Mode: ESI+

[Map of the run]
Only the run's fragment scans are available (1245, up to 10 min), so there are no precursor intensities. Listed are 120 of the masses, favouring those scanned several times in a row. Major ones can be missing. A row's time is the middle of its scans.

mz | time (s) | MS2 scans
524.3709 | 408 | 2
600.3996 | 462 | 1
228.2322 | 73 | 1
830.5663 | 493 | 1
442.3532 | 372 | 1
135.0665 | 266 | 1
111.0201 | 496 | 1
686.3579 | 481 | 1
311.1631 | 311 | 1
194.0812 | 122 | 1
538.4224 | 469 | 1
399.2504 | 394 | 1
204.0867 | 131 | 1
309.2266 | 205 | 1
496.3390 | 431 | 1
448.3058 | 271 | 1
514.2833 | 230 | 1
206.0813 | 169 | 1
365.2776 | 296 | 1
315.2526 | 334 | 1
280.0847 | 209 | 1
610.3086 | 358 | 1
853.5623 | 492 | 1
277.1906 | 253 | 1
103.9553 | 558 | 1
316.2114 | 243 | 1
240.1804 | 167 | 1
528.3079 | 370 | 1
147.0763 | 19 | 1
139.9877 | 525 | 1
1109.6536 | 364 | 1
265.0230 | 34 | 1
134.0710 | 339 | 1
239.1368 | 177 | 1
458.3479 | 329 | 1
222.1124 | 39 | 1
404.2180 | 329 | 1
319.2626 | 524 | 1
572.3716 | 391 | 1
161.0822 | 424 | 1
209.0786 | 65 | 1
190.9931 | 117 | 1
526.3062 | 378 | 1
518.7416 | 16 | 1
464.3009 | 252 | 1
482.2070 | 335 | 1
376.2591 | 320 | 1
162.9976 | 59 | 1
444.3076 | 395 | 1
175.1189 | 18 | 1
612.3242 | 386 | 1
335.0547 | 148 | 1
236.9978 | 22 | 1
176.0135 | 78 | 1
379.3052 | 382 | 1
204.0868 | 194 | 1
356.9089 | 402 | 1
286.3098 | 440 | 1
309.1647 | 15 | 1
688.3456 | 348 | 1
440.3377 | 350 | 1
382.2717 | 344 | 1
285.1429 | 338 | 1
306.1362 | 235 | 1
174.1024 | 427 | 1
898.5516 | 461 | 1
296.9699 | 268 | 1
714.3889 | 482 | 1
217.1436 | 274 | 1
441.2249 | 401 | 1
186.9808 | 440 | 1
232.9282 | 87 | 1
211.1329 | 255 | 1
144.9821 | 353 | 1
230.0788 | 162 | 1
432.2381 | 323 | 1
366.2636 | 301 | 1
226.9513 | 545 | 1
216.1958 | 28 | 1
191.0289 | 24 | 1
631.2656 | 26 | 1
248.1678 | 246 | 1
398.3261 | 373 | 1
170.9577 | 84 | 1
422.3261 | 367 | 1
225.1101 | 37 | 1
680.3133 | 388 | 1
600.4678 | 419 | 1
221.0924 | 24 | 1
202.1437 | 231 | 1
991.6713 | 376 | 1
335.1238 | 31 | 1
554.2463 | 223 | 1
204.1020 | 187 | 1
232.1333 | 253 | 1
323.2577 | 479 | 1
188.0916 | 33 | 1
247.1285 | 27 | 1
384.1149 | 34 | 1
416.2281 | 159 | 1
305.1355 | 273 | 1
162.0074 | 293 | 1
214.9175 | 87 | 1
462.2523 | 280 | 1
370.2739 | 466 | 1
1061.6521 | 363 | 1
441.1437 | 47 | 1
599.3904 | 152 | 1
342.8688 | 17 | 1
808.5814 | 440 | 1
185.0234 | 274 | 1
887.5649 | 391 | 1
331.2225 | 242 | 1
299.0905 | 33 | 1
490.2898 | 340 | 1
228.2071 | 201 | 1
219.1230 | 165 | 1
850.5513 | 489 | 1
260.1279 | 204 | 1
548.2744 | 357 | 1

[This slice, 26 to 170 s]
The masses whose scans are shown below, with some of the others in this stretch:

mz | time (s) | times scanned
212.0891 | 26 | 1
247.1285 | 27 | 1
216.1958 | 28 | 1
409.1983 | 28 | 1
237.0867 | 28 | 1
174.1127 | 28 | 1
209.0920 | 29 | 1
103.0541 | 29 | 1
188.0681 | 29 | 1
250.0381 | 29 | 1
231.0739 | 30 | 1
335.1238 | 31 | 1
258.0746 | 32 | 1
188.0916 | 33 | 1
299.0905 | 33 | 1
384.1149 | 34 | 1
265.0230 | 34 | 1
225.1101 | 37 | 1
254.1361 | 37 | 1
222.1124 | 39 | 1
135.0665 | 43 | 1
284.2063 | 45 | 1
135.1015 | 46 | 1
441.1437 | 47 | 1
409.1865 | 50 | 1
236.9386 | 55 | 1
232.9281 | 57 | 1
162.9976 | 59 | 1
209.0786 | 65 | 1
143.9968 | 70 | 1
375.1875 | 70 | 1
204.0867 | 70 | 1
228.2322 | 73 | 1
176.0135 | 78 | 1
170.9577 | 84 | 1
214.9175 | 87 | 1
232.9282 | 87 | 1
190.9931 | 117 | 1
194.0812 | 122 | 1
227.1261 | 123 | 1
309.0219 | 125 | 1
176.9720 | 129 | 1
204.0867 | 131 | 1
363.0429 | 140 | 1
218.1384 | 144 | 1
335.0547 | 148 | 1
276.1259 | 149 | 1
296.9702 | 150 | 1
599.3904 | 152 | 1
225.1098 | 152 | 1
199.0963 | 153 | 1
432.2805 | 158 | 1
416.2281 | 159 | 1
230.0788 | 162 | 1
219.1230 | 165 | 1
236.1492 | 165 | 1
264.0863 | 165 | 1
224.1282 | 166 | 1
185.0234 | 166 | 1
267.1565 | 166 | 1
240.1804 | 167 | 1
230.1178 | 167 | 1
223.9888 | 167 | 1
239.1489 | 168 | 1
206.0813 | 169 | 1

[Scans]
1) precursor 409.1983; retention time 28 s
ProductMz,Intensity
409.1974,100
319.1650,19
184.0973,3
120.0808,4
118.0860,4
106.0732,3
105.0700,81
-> Small ions: 120.0808 C8H10N+, 105.0700 C8H9+. No formula scored well. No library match.

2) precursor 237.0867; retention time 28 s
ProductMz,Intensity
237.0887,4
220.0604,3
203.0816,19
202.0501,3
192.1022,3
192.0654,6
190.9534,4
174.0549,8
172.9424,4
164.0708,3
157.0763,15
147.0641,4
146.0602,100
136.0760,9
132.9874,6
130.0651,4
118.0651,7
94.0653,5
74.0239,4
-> C11H13N2O4+; most likely C11H12N2O4 as [M+H]+. No structure assigned. Confidence 0.95.
Structure candidates for C11H12N2O4 [M+H]+, most likely first: O=C(O)C1CC2(OO)c3ccccc3NC2N1: 0.22; NC(CC12OOC1Nc1ccccc12)C(=O)O: 0.11; Formylkynurenine, NC(CC(=O)c1ccccc1NC=O)C(=O)O: 0.08; O=C(O)C1CC2c3ccccc3N(O)C2(O)N1: 0.07; 2-amino-3-[(3S)-3-hydroperoxyindol-3-yl]propanoic acid, NC(CC1(OO)C=Nc2ccccc21)C(=O)O: 0.06; something else: 0.46
Fragment ions: 74.0239 = C2H4NO2+; 94.0653 = C6H8N+; 118.0651 = C8H8N+; 130.0651 = C9H8N+; 136.0760 = C8H10NO+; 146.0602 = C9H8NO+ (loss of C2H5NO3); 157.0763 = C10H9N2+ (loss of CH4O4); 174.0549 = C10H8NO2+ (loss of CH5NO2); 192.0654 = C10H10NO3+ (loss of CH3NO); 237.0887 = C11H13N2O4+ precursor

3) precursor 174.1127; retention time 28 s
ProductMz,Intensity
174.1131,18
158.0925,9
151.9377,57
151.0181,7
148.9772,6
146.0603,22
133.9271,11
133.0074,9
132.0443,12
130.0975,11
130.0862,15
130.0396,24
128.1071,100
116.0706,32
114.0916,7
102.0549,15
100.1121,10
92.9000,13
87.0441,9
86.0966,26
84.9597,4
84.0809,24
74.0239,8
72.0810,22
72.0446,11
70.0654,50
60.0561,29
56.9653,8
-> Tentatively CC(=O)CC(C)NC(C)C(=O)O (C8H15NO3, [M+H]+). Confidence 0.56.
Structure candidates for C8H15NO3 [M+H]+, most likely first: CC(=O)CC(C)NC(C)C(=O)O: 0.56; N-acetyl-l-leucine, CC(=O)NC(CC(C)C)C(=O)O: 0.07; something else: 0.37
Fragment ions: 70.0654 = C4H8N+; 72.0446 = C3H6NO+; 72.0810 = C4H10N+; 74.0239 = C2H4NO2+; 84.0809 = C5H10N+ (loss of C3H6O3); 86.0966 = C5H12N+ (loss of C3H4O3); 87.0441 = C4H7O2+ (loss of C4H9NO); 100.1121 = C6H14N+ (loss of C2H2O3); 102.0549 = C4H8NO2+ (loss of C4H8O); 114.0916 = C6H12NO+ (loss of C2H4O2); 116.0706 = C5H10NO2+ (loss of C3H6O); 128.1071 = C7H14NO+ (loss of CH2O2); 130.0862 = C6H12NO2+ (loss of C2H4O); 174.1131 = C8H16NO3+ precursor

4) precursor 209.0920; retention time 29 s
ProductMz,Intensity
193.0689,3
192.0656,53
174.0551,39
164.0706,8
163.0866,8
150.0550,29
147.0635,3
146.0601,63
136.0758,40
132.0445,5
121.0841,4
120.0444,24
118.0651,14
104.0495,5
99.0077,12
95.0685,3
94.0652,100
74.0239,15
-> [M+H]+ of Kynurenine (C10H12N2O3); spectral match. Nc1ccccc1C(=O)CC(N)C(=O)O. Belongs to Organic oxygen compounds > Organooxygen compounds.
Fragment ions: 74.0239 = C2H4NO2+; 94.0652 = C6H8N+; 99.0077 = C4H3O3+; 104.0495 = C7H6N+; 118.0651 = C8H8N+ (loss of C2H5NO3); 120.0444 = C7H6NO+ (loss of C3H7NO2); 132.0445 = C8H6NO+ (loss of C2H7NO2); 136.0758 = C8H10NO+ (loss of C2H3NO2); 146.0601 = C9H8NO+ (loss of CH5NO2); 150.0550 = C8H8NO2+ (loss of C2H5NO); 163.0866 = C9H11N2O+ (loss of CH2O2); 164.0706 = C9H10NO2+ (loss of CH3NO); 174.0551 = C10H8NO2+ (loss of H2O + NH3); 192.0656 = C10H10NO3+ (loss of NH3)

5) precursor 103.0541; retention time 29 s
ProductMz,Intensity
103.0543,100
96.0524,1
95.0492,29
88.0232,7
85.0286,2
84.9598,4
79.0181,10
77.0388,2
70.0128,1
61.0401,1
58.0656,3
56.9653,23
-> Ion formula probably C8H7+. May be an in-source fragment.

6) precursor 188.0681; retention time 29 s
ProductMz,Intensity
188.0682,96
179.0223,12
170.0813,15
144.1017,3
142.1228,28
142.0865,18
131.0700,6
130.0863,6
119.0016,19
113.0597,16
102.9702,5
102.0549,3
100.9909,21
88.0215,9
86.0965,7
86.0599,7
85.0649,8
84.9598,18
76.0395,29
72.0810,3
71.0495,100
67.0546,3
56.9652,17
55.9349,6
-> The ion is C9H11NNaO2+. Another ion of the same compound would help confirm this.

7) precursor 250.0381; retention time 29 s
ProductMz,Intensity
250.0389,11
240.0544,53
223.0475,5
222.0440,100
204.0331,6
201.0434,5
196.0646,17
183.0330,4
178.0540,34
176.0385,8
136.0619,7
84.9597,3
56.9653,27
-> Likely calcium adduct ion: CaC10H12NO4+. Confidence 0.94.

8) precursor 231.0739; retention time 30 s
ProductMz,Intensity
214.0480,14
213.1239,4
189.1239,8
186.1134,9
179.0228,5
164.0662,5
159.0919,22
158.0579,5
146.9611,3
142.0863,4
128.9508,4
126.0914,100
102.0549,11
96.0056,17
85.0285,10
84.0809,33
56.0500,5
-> Comes out with scan 4, and the two masses fit one molecule, C10H12N2O3, as [M+H]+ there and [M+Na]+ here. Likely Kynurenine, Nc1ccccc1C(=O)CC(N)C(=O)O (C10H12N2O3, [M+Na]+). Confidence 0.82. Class: Organooxygen compounds.
Structure candidates for C10H12N2O3 [M+Na]+, most likely first: Kynurenine, Nc1ccccc1C(=O)CC(N)C(=O)O: 0.82; something else: 0.18
Fragment ions: 56.0500 = C3H6N+; 84.0809 = C5H10N+; 85.0285 = C4H5O2+; 96.0056 = C2H3NNaO2+; 102.0549 = C4H8NO2+; 126.0914 = C7H12NO+; 158.0579 = C8H9NNaO+ (loss of C2H3NO2); 214.0480 = C10H9NNaO3+ (loss of NH3)

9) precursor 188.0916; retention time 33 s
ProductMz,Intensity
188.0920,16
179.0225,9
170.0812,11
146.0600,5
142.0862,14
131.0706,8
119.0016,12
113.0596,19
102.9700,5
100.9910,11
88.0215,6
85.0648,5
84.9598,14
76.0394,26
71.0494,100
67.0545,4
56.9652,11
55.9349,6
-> The ion is C8H14NO4+. Confidence 1.00. Class: Carboxylic acids and derivatives.
Structure candidates for C8H13NO4 [M+H]+, most likely first: CCCC(=O)CC(=O)NCC(=O)O (in silico): 0.08; 2-[[2-(oxolan-2-yl)acetyl]amino]acetic acid, O=C(O)CNC(=O)CC1CCCO1: 0.07; something else: 0.85
Fragment ions: 71.0494 = C4H7O+; 76.0394 = C2H6NO2+; 85.0648 = C5H9O+; 113.0596 = C6H9O2+ (loss of C2H5NO2); 131.0706 = C6H11O3+ (loss of C2H3NO); 142.0862 = C7H12NO2+ (loss of CH2O2); 170.0812 = C8H12NO3+ (loss of H2O); 188.0920 = C8H14NO4+ precursor

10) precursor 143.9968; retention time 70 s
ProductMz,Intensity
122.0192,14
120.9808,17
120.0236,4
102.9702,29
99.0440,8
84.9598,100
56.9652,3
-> Likely inorganic or metal-containing ion. Confidence 0.80.

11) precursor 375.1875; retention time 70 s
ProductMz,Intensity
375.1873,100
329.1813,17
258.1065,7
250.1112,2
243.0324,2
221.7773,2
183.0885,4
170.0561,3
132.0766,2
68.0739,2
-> C15H27N4O7+; most likely C15H26N4O7 as [M+H]+. No structure assigned. This scan alone may not settle the call. Confidence 0.76.
Structure candidates for C15H26N4O7 [M+H]+, most likely first: CC(=O)NC(C)C(=O)NC(CO)C(=O)NCC(=O)NC(C(=O)O)C(C)C (in silico): 0.16; something else: 0.84
Fragment ions: 132.0766 = C4H10N3O2+; 170.0561 = C6H8N3O3+; 183.0885 = C7H11N4O2+; 329.1813 = C14H25N4O5+ (loss of CH2O2); 375.1873 = C15H27N4O7+ precursor

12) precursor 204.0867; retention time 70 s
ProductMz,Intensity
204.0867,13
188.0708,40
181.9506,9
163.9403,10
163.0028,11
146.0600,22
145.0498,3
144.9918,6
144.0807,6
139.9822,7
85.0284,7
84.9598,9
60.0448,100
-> Tentatively N-acetylglucosamine, CC(=O)NC1C(O)OC(CO)C(O)C1O or a related isomer (C8H15NO6, [M+H-H2O]+). Confidence 0.62. Class: Organooxygen compounds. This scan alone may not settle the call.
Structure candidates for C8H15NO6 [M+H-H2O]+, most likely first: N-acetylglucosamine, CC(=O)NC1C(O)OC(CO)C(O)C1O: 0.38; N-Acetyl-D-Mannosamine, CC(=O)NC(C=O)C(O)C(O)C(O)CO: 0.04; CC(=O)NC1C(O)C(O)OC(CO)C1O: 0.03; something else: 0.55
Fragment ions: 60.0448 = C2H6NO+; 85.0284 = C4H5O2+; 204.0867 = C8H14NO5+ precursor

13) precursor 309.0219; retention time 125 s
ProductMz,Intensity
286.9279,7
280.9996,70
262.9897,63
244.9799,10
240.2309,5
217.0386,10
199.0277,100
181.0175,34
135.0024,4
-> Likely calcium adduct ion: CaC11H13N2O4S+. Confidence 0.67.

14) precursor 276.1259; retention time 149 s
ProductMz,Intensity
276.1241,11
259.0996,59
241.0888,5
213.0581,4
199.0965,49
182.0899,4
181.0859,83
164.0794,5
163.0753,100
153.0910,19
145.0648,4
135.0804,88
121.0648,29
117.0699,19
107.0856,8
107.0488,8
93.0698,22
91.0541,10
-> The ion is C12H22NO4S+. Confidence 0.99.
Fragment ions: 91.0541 = C7H7+; 93.0698 = C7H9+; 107.0488 = C7H7O+; 107.0856 = C8H11+; 117.0699 = C9H9+; 121.0648 = C8H9O+; 135.0804 = C9H11O+; 145.0648 = C10H9O+; 153.0910 = C9H13O2+; 163.0753 = C10H11O2+; 181.0859 = C10H13O3+; 199.0965 = C10H15O4+ (loss of C2H7NS); 213.0581 = C10H13O3S+; 241.0888 = C12H17O3S+ (loss of H2O + NH3); 259.0996 = C12H19O4S+ (loss of NH3); 276.1241 = C12H22NO4S+ precursor

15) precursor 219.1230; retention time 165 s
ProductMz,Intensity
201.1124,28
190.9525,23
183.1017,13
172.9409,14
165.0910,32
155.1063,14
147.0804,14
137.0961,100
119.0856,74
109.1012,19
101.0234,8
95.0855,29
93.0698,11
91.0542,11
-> Tentatively 4-hydroxydecanedioic acid, O=C(O)CCCCCC(O)CCC(=O)O or a related isomer (C10H18O5, [M+H]+). Confidence 0.68. Class: Hydroxy acids and derivatives.
Fragment ions: 91.0542 = C7H7+; 93.0698 = C7H9+; 95.0855 = C7H11+; 101.0234 = C4H5O3+; 109.1012 = C8H13+; 119.0856 = C9H11+; 137.0961 = C9H13O+; 147.0804 = C10H11O+; 155.1063 = C9H15O2+ (loss of CH2O2 + H2O); 165.0910 = C10H13O2+ (loss of 3 H2O); 183.1017 = C10H15O3+ (loss of 2 H2O); 201.1124 = C10H17O4+ (loss of H2O)

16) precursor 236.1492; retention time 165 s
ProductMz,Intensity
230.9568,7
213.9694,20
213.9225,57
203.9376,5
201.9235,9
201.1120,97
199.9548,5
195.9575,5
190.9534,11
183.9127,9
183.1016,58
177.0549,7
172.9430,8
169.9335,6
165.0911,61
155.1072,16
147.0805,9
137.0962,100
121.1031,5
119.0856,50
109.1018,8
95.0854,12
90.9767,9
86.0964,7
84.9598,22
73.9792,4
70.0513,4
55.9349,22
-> Elutes with scan 15, and together they fit one molecule, C10H18O5, as [M+H]+ there and [M+NH4]+ here. From this scan alone: Tentatively Hydroxysebacic acid, O=C(O)CCCCCCC(O)CC(=O)O or a related isomer (C10H18O5, [M+NH4]+). Confidence 0.65.
Structure candidates for C10H18O5 [M+NH4]+, most likely first: Hydroxysebacic acid, O=C(O)CCCCCCC(O)CC(=O)O: 0.44; 2-Hydroxydecanedioic acid, O=C(O)CCCCCCCC(O)C(=O)O: 0.05; 5-Hydroxysebacate, O=C(O)CCCCC(O)CCCC(=O)O: 0.05; 4-hydroxydecanedioic acid, O=C(O)CCCCCC(O)CCC(=O)O: 0.04; something else: 0.42
Fragment ions: 95.0854 = C7H11+; 109.1018 = C8H13+; 119.0856 = C9H11+; 137.0962 = C9H13O+; 147.0805 = C10H11O+; 155.1072 = C9H15O2+; 165.0911 = C10H13O2+; 183.1016 = C10H15O3+ (loss of 2 H2O + NH3); 201.1120 = C10H17O4+ (loss of H2O + NH3)

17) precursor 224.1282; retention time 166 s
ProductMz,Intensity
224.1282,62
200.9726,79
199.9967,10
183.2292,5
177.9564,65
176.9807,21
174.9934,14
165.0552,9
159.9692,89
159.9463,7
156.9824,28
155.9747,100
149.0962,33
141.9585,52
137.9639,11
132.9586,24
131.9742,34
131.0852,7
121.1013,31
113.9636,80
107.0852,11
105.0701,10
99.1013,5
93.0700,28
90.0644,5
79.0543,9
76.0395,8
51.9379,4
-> Ion formula probably C12H18NO3+. This spectrum alone may not be enough to confirm it. Some main peaks are unassigned, so the spectrum may be mixed.

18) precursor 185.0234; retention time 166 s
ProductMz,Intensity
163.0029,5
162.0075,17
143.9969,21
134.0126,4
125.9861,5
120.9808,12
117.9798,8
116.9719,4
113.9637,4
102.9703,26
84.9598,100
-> Likely calcium adduct ion: CaC5H9N2O3+. Confidence 0.93.

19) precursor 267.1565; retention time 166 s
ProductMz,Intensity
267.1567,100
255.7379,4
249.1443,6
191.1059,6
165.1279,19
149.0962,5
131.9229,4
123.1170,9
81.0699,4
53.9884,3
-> Ion formula probably C13H24NaO4+. Confidence 0.50.
Structure candidates for C13H24O4 [M+Na]+, most likely first: 7-Megastigmene-3,5,6,9-tetraol, CC(O)C=CC1(O)C(C)(C)CC(O)CC1(C)O: 0.05; CC(C)C(O)C1(C)CCC(C(=O)O)C(C)(C)O1: 0.05; CC(C)C1CCC(C)(O)CC1C(=O)OCCO (in silico): 0.03; something else: 0.87
Fragment ions: 81.0699 = C6H9+; 123.1170 = C9H15+; 149.0962 = C10H13O+; 165.1279 = C11H17O+; 267.1567 = C13H24NaO4+ precursor

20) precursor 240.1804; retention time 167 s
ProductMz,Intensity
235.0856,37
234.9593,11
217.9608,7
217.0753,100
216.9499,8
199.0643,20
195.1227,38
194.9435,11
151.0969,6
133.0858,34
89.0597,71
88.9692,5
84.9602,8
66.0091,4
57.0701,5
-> The ion is C10H26NO5+. This scan alone may not settle the call. Some main peaks are unassigned, so the spectrum may be mixed.

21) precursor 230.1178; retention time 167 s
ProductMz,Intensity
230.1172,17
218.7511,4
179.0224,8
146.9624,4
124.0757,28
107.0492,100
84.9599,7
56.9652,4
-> Ion formula probably C14H16NO2+. Confidence 0.58.
Fragment ions: 107.0492 = C7H7O+; 124.0757 = C7H10NO+; 230.1172 = C14H16NO2+ precursor

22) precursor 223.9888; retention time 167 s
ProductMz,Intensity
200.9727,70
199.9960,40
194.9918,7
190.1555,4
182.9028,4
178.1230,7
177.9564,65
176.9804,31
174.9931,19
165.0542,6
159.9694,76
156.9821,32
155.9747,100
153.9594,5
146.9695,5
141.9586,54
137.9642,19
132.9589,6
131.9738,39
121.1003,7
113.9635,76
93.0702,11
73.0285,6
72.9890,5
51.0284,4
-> Likely inorganic or metal-containing ion. Confidence 0.80.

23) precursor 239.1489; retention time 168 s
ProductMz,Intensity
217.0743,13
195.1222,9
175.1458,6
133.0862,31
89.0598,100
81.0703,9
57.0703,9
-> Tentatively pentaethylene glycol, OCCOCCOCCOCCOCCO (C10H22O6, [M+H]+). Confidence 0.67. Class: Organooxygen compounds.
Structure candidates for C10H22O6 [M+H]+, most likely first: pentaethylene glycol, OCCOCCOCCOCCOCCO: 0.67; something else: 0.33
Fragment ions: 57.0703 = C4H9+; 81.0703 = C6H9+; 89.0598 = C4H9O2+; 133.0862 = C6H13O3+; 195.1222 = C8H19O5+ (loss of C2H4O)

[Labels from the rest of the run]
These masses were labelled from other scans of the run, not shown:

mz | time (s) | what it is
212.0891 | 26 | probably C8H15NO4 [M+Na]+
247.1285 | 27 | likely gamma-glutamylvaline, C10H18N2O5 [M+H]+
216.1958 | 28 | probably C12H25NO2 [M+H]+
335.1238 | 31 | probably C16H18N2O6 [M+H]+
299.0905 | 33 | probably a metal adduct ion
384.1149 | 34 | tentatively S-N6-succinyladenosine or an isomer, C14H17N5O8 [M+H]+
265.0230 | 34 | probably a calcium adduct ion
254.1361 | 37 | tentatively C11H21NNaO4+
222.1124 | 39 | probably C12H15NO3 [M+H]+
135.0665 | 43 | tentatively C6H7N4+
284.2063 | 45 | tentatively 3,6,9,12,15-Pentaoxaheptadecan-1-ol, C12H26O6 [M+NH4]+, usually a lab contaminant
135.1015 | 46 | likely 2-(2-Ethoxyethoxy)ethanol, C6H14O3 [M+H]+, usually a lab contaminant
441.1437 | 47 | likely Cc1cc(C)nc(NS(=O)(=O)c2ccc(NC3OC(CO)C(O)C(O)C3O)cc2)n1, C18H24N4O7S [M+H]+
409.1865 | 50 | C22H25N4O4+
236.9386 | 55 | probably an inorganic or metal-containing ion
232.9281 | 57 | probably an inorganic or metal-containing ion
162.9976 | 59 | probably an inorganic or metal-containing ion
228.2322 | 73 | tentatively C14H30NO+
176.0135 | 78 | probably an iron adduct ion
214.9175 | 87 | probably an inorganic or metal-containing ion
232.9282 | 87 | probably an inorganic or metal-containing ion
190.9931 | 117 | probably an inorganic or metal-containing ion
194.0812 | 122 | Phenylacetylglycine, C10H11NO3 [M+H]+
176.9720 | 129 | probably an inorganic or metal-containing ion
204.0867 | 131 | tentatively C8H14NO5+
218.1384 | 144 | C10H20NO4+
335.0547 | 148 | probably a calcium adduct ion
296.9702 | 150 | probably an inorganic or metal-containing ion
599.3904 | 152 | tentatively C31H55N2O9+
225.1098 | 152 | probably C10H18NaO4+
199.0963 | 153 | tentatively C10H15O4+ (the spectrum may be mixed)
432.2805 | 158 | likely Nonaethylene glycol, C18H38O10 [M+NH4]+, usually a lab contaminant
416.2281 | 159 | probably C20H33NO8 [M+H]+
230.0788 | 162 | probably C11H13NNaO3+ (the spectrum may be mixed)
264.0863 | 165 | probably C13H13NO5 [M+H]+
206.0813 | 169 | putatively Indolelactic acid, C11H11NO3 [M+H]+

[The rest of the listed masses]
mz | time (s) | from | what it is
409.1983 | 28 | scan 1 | unknown
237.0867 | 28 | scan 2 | probably C11H12N2O4 [M+H]+
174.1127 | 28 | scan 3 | tentatively CC(=O)CC(C)NC(C)C(=O)O, C8H15NO3 [M+H]+
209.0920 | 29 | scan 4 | putatively Kynurenine, C10H12N2O3 [M+H]+
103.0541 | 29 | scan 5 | tentatively C8H7+
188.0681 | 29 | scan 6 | probably C9H11NNaO2+
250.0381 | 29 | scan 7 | probably a calcium adduct ion
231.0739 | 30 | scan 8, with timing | probably [M+Na]+ of the molecule that gives 209.0920 (putatively Kynurenine)
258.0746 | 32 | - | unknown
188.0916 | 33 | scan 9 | C8H14NO4+
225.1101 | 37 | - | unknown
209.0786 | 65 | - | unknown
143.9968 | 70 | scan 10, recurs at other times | probably an inorganic or metal-containing ion (perhaps background, or a peak's tail)
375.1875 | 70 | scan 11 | probably C15H26N4O7 [M+H]+
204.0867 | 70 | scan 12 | tentatively N-acetylglucosamine or an isomer, C8H15NO6 [M+H-H2O]+
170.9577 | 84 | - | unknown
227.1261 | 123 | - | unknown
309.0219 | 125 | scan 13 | probably a calcium adduct ion
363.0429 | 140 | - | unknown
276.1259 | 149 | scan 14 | C12H22NO4S+
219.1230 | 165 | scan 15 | tentatively 4-hydroxydecanedioic acid or an isomer, C10H18O5 [M+H]+
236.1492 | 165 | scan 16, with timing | tentatively Hydroxysebacic acid or an isomer, C10H18O5 [M+NH4]+, though it may just be [M+NH4]+ of the molecule that gives 219.1230 (tentatively 4-hydroxydecanedioic acid or an isomer)
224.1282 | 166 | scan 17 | tentatively C12H18NO3+ (the spectrum may be mixed)
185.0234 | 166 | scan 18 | probably a calcium adduct ion
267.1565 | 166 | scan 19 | tentatively C13H24NaO4+
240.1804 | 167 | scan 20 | probably C10H26NO5+ (the spectrum may be mixed)
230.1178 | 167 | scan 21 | tentatively C14H16NO2+
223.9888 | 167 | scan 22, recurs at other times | probably an inorganic or metal-containing ion (perhaps background, or a peak's tail)
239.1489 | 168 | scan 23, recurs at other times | tentatively pentaethylene glycol, C10H22O6 [M+H]+, usually a lab contaminant (perhaps background, or a peak's tail)

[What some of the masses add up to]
- At 29 s, 2 masses probably come from one molecule, putatively Kynurenine (C10H12N2O3): 209.0920 [M+H]+ and 231.0739 [M+Na]+.